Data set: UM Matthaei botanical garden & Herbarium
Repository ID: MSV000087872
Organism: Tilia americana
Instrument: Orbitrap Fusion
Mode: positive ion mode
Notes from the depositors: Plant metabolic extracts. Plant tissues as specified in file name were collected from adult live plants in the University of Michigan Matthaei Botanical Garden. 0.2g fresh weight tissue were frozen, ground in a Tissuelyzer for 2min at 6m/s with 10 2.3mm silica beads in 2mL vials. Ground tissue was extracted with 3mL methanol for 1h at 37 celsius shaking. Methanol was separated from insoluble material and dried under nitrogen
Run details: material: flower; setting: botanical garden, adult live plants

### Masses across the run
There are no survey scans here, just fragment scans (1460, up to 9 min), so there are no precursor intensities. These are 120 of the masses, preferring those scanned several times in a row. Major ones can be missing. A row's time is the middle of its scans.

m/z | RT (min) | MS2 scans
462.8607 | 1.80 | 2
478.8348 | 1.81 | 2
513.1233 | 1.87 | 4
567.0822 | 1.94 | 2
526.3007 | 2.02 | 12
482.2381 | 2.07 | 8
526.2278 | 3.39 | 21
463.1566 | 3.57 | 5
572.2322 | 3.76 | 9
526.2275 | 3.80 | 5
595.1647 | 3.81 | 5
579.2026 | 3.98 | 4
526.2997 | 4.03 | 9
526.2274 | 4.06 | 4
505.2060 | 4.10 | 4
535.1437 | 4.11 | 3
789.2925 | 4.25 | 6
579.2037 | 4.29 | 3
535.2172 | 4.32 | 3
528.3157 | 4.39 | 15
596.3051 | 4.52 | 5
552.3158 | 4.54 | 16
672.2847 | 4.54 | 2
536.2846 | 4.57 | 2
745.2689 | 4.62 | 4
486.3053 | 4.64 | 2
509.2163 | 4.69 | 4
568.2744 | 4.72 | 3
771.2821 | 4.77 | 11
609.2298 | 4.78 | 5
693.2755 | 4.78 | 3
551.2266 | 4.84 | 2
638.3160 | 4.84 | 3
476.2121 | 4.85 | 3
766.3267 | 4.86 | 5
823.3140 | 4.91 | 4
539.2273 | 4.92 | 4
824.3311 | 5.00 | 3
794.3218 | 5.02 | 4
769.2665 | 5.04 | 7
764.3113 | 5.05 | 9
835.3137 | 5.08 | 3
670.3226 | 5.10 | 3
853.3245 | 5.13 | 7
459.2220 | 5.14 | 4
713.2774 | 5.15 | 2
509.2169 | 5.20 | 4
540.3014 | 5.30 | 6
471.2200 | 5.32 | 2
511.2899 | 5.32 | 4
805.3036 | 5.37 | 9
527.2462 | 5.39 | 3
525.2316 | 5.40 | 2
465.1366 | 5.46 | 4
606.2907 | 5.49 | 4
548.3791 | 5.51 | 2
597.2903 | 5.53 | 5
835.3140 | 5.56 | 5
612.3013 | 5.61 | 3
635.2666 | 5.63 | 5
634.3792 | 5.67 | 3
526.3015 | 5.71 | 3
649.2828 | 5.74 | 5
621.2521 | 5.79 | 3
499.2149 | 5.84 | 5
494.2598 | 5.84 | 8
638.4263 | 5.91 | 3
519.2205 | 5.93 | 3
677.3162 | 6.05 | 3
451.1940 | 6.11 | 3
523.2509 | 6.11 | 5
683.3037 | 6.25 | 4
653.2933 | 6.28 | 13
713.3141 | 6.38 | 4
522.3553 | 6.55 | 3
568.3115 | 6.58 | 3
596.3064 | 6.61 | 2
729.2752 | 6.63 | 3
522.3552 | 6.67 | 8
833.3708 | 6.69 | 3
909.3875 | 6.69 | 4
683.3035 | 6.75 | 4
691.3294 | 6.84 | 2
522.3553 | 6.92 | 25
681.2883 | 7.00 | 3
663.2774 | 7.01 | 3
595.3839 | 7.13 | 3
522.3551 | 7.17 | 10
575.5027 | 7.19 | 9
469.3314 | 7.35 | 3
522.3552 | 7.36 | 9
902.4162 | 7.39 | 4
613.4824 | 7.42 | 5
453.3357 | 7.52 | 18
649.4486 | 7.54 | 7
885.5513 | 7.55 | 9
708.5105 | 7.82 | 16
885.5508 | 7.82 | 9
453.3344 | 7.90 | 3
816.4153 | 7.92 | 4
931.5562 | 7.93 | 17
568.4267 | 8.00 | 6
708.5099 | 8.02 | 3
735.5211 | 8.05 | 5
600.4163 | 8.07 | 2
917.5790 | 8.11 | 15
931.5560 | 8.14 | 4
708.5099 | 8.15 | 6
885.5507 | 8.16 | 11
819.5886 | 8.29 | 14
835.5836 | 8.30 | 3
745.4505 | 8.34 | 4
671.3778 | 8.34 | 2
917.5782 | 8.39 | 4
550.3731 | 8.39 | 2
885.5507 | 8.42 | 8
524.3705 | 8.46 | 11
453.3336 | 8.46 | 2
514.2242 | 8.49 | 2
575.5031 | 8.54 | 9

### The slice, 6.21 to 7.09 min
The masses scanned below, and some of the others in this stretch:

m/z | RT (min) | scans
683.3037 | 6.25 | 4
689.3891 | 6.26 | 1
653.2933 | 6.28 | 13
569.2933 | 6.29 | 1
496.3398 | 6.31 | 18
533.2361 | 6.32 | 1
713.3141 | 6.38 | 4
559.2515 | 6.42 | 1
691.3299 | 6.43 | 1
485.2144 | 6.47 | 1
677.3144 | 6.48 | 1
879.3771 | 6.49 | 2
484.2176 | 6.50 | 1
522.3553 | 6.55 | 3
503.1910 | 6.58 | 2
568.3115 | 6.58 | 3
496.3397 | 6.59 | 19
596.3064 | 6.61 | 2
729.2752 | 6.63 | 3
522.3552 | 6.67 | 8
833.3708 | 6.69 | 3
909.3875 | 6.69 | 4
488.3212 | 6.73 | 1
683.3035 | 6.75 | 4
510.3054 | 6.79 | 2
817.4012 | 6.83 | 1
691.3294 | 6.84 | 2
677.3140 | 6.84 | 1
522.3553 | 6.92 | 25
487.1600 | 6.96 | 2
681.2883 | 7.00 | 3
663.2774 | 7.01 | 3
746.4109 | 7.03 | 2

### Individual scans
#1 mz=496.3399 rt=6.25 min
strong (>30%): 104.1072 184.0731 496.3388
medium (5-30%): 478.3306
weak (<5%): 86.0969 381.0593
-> Level 3: LPC 16:0 | C24H50NO7P | [M+H]+. Branching and the place of the chain on the backbone are not determined.
Peak assignments:
  m/z 496.3388 C24H51NO7P+ (precursor)
  m/z 478.3306 C24H49NO6P+ (loss of H2O)
  m/z 184.0731 C5H15NO4P+
  m/z 104.1072 C5H14NO+
  m/z 86.0969 C5H12N+

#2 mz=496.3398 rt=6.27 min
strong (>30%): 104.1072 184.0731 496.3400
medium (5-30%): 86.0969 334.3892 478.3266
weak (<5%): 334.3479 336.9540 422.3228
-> Level 3: LPC 16:0 | C24H50NO7P | [M+H]+. The spectrum gives chain length, not branching or attachment site.
Peak assignments:
  m/z 496.3400 C24H51NO7P+ (precursor)
  m/z 334.3479 C23H44N+
  m/z 184.0731 C5H15NO4P+
  m/z 104.1072 C5H14NO+
  m/z 86.0969 C5H12N+

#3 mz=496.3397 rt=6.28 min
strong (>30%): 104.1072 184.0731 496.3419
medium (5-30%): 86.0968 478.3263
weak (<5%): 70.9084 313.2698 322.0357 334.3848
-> Fragments are those of a lysophosphatidylcholine. Mass fits LPC 16:0, C24H50NO7P, as [M+H]+. Branching and the place of the chain on the backbone are not determined.
Peak assignments:
  m/z 496.3419 C24H51NO7P+ (precursor)
  m/z 184.0731 C5H15NO4P+
  m/z 104.1072 C5H14NO+
  m/z 86.0968 C5H12N+

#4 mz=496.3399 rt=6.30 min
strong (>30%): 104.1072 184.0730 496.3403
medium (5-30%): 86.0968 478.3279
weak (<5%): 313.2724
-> [M+H]+ of LPC 16:0, C24H50NO7P (rule-based lipid annotation). Branching and the place of the chain on the backbone are not determined.
Peak assignments:
  m/z 496.3403 C24H51NO7P+ (precursor)
  m/z 478.3279 C24H49NO6P+ (loss of H2O)
  m/z 184.0730 C5H15NO4P+
  m/z 104.1072 C5H14NO+
  m/z 86.0968 C5H12N+

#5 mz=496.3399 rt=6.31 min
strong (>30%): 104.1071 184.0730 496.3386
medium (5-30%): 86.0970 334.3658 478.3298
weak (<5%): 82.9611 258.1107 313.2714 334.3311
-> [M+H]+ of LPC 16:0, C24H50NO7P (rule-based lipid annotation).
Peak assignments:
  m/z 496.3386 C24H51NO7P+ (precursor)
  m/z 478.3298 C24H49NO6P+ (loss of H2O)
  m/z 184.0730 C5H15NO4P+
  m/z 104.1071 C5H14NO+
  m/z 86.0970 C5H12N+

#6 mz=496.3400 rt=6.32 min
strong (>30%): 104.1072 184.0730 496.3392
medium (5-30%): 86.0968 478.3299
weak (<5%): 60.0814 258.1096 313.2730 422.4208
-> Level 3: LPC 16:0 | C24H50NO7P | [M+H]+.
Peak assignments:
  m/z 496.3392 C24H51NO7P+ (precursor)
  m/z 478.3299 C24H49NO6P+ (loss of H2O)
  m/z 184.0730 C5H15NO4P+
  m/z 104.1072 C5H14NO+
  m/z 86.0968 C5H12N+

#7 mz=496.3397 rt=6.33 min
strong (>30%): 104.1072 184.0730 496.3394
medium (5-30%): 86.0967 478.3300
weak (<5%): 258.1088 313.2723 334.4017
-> [M+H]+ of LPC 16:0, C24H50NO7P (rule-based lipid annotation). The spectrum gives chain length, not branching or attachment site.
Peak assignments:
  m/z 496.3394 C24H51NO7P+ (precursor)
  m/z 478.3300 C24H49NO6P+ (loss of H2O)
  m/z 184.0730 C5H15NO4P+
  m/z 104.1072 C5H14NO+
  m/z 86.0967 C5H12N+

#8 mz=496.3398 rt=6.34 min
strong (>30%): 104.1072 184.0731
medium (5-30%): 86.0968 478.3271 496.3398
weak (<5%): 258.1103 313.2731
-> Lipid: LPC 16:0 (C24H50NO7P, [M+H]+).
Peak assignments:
  m/z 496.3398 C24H51NO7P+ (precursor)
  m/z 184.0731 C5H15NO4P+
  m/z 104.1072 C5H14NO+
  m/z 86.0968 C5H12N+

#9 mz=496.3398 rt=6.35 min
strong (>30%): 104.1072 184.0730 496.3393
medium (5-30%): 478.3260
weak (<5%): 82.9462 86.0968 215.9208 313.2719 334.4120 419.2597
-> Lipid: LPC 16:0 (C24H50NO7P, [M+H]+). The spectrum gives chain length, not branching or attachment site.
Peak assignments:
  m/z 496.3393 C24H51NO7P+ (precursor)
  m/z 184.0730 C5H15NO4P+
  m/z 104.1072 C5H14NO+
  m/z 86.0968 C5H12N+

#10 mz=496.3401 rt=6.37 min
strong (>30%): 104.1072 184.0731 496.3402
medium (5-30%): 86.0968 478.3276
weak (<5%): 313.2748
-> LPC 16:0, C24H50NO7P, [M+H]+; lysophosphatidylcholine by its class-specific fragments.
Peak assignments:
  m/z 496.3402 C24H51NO7P+ (precursor)
  m/z 478.3276 C24H49NO6P+ (loss of H2O)
  m/z 184.0731 C5H15NO4P+
  m/z 104.1072 C5H14NO+
  m/z 86.0968 C5H12N+

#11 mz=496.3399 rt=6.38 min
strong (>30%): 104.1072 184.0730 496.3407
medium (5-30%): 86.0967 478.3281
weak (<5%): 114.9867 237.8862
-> Fragments are those of a lysophosphatidylcholine. Mass fits LPC 16:0, C24H50NO7P, as [M+H]+.
Peak assignments:
  m/z 496.3407 C24H51NO7P+ (precursor)
  m/z 478.3281 C24H49NO6P+ (loss of H2O)
  m/z 184.0730 C5H15NO4P+
  m/z 104.1072 C5H14NO+
  m/z 86.0967 C5H12N+

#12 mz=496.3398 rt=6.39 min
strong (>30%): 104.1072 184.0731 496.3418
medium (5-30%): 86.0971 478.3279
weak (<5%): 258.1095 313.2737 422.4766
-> lysophosphatidylcholine; LPC 16:0; C24H50NO7P; [M+H]+.
Peak assignments:
  m/z 496.3418 C24H51NO7P+ (precursor)
  m/z 478.3279 C24H49NO6P+ (loss of H2O)
  m/z 313.2737 C19H37O3+ (loss of C5H14NO4P)
  m/z 184.0731 C5H15NO4P+
  m/z 104.1072 C5H14NO+
  m/z 86.0971 C5H12N+

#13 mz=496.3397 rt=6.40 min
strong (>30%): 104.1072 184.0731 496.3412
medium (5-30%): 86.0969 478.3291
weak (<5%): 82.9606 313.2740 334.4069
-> [M+H]+ of LPC 16:0, C24H50NO7P (rule-based lipid annotation).
Peak assignments:
  m/z 496.3412 C24H51NO7P+ (precursor)
  m/z 478.3291 C24H49NO6P+ (loss of H2O)
  m/z 313.2740 C19H37O3+ (loss of C5H14NO4P)
  m/z 184.0731 C5H15NO4P+
  m/z 104.1072 C5H14NO+
  m/z 86.0969 C5H12N+

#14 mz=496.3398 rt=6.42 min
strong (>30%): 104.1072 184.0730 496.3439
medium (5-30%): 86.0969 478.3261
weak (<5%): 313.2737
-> lysophosphatidylcholine; LPC 16:0; C24H50NO7P; [M+H]+.
Peak assignments:
  m/z 496.3439 C24H51NO7P+ (precursor)
  m/z 313.2737 C19H37O3+ (loss of C5H14NO4P)
  m/z 184.0730 C5H15NO4P+
  m/z 104.1072 C5H14NO+
  m/z 86.0969 C5H12N+

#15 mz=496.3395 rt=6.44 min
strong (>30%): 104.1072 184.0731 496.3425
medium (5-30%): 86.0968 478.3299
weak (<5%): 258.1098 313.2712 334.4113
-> LPC 16:0, C24H50NO7P, [M+H]+; lysophosphatidylcholine by its class-specific fragments.
Peak assignments:
  m/z 496.3425 C24H51NO7P+ (precursor)
  m/z 478.3299 C24H49NO6P+ (loss of H2O)
  m/z 184.0731 C5H15NO4P+
  m/z 104.1072 C5H14NO+
  m/z 86.0968 C5H12N+

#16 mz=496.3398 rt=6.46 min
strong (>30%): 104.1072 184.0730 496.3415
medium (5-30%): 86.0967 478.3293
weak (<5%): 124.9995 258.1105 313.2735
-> Fragments are those of a lysophosphatidylcholine. Mass fits LPC 16:0, C24H50NO7P, as [M+H]+.
Peak assignments:
  m/z 496.3415 C24H51NO7P+ (precursor)
  m/z 478.3293 C24H49NO6P+ (loss of H2O)
  m/z 184.0730 C5H15NO4P+
  m/z 104.1072 C5H14NO+
  m/z 86.0967 C5H12N+

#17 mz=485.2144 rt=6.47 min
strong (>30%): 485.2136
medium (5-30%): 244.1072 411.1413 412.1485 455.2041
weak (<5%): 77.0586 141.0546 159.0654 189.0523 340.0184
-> Best ion formula, uncertain: C25H34NaO8+.
Peak assignments:
  m/z 485.2136 C25H34NaO8+ (precursor)
  m/z 455.2041 C24H32NaO7+ (loss of CH2O)
  m/z 412.1485 C21H25NaO7+•
  m/z 411.1413 C21H24NaO7+ (loss of C4H10O)
  m/z 244.1072 C13H17NaO3+•
  m/z 189.0523 C9H10NaO3+
  m/z 159.0654 C7H11O4+
  m/z 141.0546 C7H9O3+

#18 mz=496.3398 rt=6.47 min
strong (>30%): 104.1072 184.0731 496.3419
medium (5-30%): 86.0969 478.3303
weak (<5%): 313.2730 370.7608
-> LPC 16:0, C24H50NO7P, [M+H]+; lysophosphatidylcholine by its class-specific fragments. The spectrum gives chain length, not branching or attachment site.
Peak assignments:
  m/z 496.3419 C24H51NO7P+ (precursor)
  m/z 478.3303 C24H49NO6P+ (loss of H2O)
  m/z 184.0731 C5H15NO4P+
  m/z 104.1072 C5H14NO+
  m/z 86.0969 C5H12N+

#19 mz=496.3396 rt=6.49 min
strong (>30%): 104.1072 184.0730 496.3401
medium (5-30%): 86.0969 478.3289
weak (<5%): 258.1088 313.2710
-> Fragments are those of a lysophosphatidylcholine. Mass fits LPC 16:0, C24H50NO7P, as [M+H]+.
Peak assignments:
  m/z 496.3401 C24H51NO7P+ (precursor)
  m/z 478.3289 C24H49NO6P+ (loss of H2O)
  m/z 184.0730 C5H15NO4P+
  m/z 104.1072 C5H14NO+
  m/z 86.0969 C5H12N+

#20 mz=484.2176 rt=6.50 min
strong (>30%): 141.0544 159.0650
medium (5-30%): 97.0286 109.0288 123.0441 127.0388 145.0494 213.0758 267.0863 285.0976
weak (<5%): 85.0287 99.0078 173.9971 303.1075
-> Best ion formula, uncertain: C23H34NO10+.
Peak assignments:
  m/z 303.1075 C13H19O8+ (loss of C10H15NO2)
  m/z 285.0976 C13H17O7+ (loss of C10H17NO3)
  m/z 267.0863 C13H15O6+
  m/z 213.0758 C10H13O5+
  m/z 159.0650 C7H11O4+
  m/z 145.0494 C6H9O4+
  m/z 141.0544 C7H9O3+
  m/z 127.0388 C6H7O3+
  m/z 123.0441 C7H7O2+
  m/z 109.0288 C6H5O2+
  m/z 99.0078 C4H3O3+
  m/z 97.0286 C5H5O2+
  m/z 85.0287 C4H5O2+

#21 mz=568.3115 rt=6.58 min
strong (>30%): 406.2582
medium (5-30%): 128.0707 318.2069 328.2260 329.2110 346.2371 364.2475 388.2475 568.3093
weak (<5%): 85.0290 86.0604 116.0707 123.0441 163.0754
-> Ion formula C29H46NO10+; adduct and structure open.
Peak assignments:
  m/z 568.3093 C29H46NO10+ (precursor)
  m/z 406.2582 C23H36NO5+ (loss of C6H10O5)
  m/z 388.2475 C23H34NO4+ (loss of C6H12O6)
  m/z 364.2475 C21H34NO4+
  m/z 346.2371 C21H32NO3+
  m/z 329.2110 C21H29O3+
  m/z 328.2260 C21H30NO2+
  m/z 318.2069 C19H28NO3+
  m/z 128.0707 C6H10NO2+
  m/z 123.0441 C7H7O2+

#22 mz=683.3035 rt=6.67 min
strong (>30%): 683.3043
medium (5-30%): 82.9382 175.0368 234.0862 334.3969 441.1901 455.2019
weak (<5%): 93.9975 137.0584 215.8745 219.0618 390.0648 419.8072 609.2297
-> Best ion formula, uncertain: C35H48NaO12+. This scan alone may not settle the call.

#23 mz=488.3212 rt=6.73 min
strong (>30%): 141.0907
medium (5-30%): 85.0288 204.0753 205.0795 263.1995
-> Best ion formula, uncertain: C25H46NO8+.
Peak assignments:
  m/z 263.1995 C17H27O2+
  m/z 141.0907 C8H13O2+
  m/z 85.0288 C4H5O2+

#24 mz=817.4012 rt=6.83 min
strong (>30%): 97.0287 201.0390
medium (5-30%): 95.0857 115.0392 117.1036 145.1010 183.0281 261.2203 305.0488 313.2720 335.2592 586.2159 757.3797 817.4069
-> Likely formula C41H62O15 ([M+Na]+, ion C41H62NaO15+). This scan alone may not settle the call.
Peak assignments:
  m/z 817.4069 C41H62NaO15+ (precursor)
  m/z 335.2592 C21H35O3+
  m/z 305.0488 C9H14NaO10+
  m/z 201.0390 C8H9O6+
  m/z 183.0281 C8H7O5+
  m/z 145.1010 C11H13+
  m/z 115.0392 C5H7O3+
  m/z 97.0287 C5H5O2+
  m/z 95.0857 C7H11+

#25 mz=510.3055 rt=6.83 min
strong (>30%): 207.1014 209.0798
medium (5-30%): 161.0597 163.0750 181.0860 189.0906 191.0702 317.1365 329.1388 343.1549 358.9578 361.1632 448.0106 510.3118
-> Likely formula C27H40O8 ([M+NH4]+, ion C27H44NO8+).
Peak assignments:
  m/z 510.3118 C27H44NO8+ (precursor)
  m/z 207.1014 C12H15O3+
  m/z 191.0702 C11H11O3+
  m/z 189.0906 C12H13O2+
  m/z 181.0860 C10H13O3+
  m/z 163.0750 C10H11O2+
  m/z 161.0597 C10H9O2+

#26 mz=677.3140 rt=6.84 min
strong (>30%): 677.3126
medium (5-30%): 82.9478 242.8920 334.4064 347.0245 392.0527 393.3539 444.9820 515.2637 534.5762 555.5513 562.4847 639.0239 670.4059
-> Best ion formula, uncertain: C33H50NaO13+. Another ion of the same compound would help confirm this.

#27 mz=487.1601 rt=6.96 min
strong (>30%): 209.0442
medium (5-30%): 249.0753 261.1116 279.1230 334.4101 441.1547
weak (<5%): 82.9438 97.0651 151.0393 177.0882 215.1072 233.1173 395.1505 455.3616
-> Likely formula C25H26O10 ([M+H]+, ion C25H27O10+).
Peak assignments:
  m/z 441.1547 C24H25O8+ (loss of CH2O2)
  m/z 279.1230 C15H19O5+
  m/z 261.1116 C15H17O4+
  m/z 249.0753 C13H13O5+
  m/z 233.1173 C14H17O3+
  m/z 209.0442 C10H9O5+

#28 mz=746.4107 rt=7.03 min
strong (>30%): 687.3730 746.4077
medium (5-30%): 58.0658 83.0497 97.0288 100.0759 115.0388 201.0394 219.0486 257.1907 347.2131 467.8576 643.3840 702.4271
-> Best ion formula, uncertain: C40H60NO12+. Another ion of the same compound would help confirm this.
Peak assignments:
  m/z 746.4077 C40H60NO12+ (precursor)
  m/z 687.3730 C38H55O11+ (loss of C2H5NO)
  m/z 643.3840 C37H55O9+ (loss of C3H5NO3)
  m/z 257.1907 C18H25O+
  m/z 201.0394 C8H9O6+
  m/z 115.0388 C5H7O3+
  m/z 100.0759 C5H10NO+
  m/z 97.0288 C5H5O2+
  m/z 83.0497 C5H7O+
  m/z 58.0658 C3H8N+

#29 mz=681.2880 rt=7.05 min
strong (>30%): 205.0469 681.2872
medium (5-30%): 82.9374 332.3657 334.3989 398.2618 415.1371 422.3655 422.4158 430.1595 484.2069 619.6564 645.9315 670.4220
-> Likely formula C35H46O12 ([M+Na]+, ion C35H46NaO12+). This scan alone may not settle the call.
Peak assignments:
  m/z 681.2872 C35H46NaO12+ (precursor)
  m/z 484.2069 C25H33NaO8+•
  m/z 205.0469 C9H10NaO4+

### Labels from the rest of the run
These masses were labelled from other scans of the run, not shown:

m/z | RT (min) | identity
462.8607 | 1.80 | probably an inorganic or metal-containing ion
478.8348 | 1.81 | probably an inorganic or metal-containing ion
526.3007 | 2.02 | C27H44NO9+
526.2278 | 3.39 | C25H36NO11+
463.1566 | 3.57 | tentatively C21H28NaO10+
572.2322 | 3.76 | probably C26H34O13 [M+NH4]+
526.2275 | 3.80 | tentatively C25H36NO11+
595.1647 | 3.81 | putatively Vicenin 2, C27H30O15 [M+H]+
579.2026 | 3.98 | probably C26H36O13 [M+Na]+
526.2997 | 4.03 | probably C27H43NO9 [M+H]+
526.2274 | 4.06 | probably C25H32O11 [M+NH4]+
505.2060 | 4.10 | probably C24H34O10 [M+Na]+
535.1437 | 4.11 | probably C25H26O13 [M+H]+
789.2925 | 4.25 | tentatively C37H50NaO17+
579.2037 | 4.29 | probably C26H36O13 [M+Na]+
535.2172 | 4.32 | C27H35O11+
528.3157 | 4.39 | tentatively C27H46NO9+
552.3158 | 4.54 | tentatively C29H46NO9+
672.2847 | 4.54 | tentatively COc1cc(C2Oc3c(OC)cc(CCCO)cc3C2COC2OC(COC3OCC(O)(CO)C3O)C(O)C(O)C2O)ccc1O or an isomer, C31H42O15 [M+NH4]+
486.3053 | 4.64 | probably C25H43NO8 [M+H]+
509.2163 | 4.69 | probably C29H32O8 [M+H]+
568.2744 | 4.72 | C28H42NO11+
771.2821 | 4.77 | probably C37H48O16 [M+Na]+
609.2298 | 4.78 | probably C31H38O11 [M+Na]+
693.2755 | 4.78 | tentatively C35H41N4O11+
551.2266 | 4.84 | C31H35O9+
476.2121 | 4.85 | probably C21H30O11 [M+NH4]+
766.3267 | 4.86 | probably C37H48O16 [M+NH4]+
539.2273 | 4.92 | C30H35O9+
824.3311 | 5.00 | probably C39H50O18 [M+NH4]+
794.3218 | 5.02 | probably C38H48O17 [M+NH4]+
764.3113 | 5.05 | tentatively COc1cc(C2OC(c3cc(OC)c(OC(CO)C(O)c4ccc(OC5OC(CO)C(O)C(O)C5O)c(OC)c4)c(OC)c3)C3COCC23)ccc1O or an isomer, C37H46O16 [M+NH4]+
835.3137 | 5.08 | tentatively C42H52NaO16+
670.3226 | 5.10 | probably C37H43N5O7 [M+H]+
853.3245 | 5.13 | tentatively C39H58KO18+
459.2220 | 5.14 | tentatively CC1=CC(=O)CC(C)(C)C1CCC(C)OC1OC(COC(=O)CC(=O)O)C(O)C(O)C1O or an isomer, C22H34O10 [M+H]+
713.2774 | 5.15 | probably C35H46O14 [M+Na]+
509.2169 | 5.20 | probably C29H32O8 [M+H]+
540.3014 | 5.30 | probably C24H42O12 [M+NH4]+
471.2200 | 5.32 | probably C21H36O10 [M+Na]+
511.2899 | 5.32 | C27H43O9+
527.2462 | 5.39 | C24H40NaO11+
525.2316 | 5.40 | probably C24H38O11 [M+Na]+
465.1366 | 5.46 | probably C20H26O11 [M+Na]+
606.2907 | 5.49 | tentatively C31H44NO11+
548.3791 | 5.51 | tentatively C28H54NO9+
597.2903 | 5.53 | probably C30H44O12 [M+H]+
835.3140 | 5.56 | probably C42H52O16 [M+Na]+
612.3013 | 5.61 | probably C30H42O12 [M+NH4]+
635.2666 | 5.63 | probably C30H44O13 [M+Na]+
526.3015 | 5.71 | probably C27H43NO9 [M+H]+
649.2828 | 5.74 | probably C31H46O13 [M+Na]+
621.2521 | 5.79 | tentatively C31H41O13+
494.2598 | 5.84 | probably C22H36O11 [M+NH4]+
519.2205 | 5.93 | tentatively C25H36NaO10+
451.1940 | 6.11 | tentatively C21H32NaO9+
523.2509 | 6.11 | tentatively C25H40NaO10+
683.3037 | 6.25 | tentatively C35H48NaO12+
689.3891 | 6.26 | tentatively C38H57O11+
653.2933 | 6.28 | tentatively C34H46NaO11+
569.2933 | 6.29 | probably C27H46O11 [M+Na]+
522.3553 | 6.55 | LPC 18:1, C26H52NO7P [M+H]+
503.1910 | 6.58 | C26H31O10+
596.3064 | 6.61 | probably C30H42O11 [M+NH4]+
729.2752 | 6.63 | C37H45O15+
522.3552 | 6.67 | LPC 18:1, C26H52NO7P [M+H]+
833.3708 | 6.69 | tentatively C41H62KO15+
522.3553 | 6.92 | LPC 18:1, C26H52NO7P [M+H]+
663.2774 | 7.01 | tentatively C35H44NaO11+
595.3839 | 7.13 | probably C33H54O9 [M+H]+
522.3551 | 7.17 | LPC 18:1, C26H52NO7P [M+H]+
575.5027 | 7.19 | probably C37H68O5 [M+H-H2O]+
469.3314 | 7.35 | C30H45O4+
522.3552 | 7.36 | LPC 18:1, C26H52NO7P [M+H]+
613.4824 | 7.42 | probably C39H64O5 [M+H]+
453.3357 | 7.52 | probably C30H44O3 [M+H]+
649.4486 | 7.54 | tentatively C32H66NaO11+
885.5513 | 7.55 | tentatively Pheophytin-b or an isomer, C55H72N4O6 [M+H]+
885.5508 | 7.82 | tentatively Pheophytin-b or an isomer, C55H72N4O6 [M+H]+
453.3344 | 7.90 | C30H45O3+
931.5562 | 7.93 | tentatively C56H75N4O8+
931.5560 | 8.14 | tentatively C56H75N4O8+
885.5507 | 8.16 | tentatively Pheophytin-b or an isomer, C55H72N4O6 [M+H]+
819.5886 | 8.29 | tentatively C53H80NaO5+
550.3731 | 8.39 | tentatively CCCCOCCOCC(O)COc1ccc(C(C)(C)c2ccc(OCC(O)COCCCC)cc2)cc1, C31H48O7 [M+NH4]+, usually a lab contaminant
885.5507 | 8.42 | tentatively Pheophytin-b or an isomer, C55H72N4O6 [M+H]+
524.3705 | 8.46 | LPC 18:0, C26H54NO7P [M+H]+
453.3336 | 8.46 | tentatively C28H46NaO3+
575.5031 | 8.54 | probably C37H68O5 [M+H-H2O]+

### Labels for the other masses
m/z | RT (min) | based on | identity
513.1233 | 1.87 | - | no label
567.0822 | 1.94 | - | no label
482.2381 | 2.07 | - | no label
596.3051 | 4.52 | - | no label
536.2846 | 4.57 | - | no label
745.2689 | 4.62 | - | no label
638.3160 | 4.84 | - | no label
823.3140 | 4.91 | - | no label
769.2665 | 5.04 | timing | probably [M+Na]+ of the molecule that gives 764.3113 (C37H46O16)
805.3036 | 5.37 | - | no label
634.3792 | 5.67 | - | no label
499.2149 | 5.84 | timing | probably [M+Na]+ of the molecule that gives 494.2598 (C22H36O11)
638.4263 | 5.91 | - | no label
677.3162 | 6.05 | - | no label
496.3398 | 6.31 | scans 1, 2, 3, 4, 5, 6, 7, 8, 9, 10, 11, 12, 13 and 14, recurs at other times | LPC 16:0, C24H50NO7P [M+H]+ (perhaps background, or a peak's tail)
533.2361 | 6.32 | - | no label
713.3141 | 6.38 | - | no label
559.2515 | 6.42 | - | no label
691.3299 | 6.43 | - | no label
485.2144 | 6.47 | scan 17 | tentatively C25H34NaO8+
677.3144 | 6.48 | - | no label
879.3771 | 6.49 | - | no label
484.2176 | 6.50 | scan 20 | tentatively C23H34NO10+
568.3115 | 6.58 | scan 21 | C29H46NO10+
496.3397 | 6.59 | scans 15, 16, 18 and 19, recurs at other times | LPC 16:0, C24H50NO7P [M+H]+ (perhaps background, or a peak's tail)
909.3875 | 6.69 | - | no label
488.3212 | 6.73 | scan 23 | tentatively C25H46NO8+
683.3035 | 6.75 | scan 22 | tentatively C35H48NaO12+
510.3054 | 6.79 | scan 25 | probably C27H40O8 [M+NH4]+
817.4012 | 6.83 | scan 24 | probably C41H62O15 [M+Na]+
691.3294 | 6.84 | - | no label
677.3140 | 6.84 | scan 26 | tentatively C33H50NaO13+
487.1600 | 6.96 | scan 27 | probably C25H26O10 [M+H]+
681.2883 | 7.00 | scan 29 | probably C35H46O12 [M+Na]+
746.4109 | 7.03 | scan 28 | tentatively C40H60NO12+
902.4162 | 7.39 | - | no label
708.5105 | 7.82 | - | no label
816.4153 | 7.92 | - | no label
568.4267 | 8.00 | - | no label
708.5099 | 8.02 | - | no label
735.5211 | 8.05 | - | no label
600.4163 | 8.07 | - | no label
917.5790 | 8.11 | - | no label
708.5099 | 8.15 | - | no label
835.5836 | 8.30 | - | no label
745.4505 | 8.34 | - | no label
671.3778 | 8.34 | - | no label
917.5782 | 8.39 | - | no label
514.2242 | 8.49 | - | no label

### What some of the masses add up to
- At 5.05 min, 2 masses probably come from one molecule, tentatively COc1cc(C2OC(c3cc(OC)c(OC(CO)C(O)c4ccc(OC5OC(CO)C(O)C(O)C5O)c(OC)c4)c(OC)c3)C3COCC23)ccc1O or an isomer (C37H46O16): 764.3113 [M+NH4]+ and 769.2665 [M+Na]+.
- At 5.84 min, 2 masses probably come from one molecule, C22H36O11: 494.2598 [M+NH4]+ and 499.2149 [M+Na]+.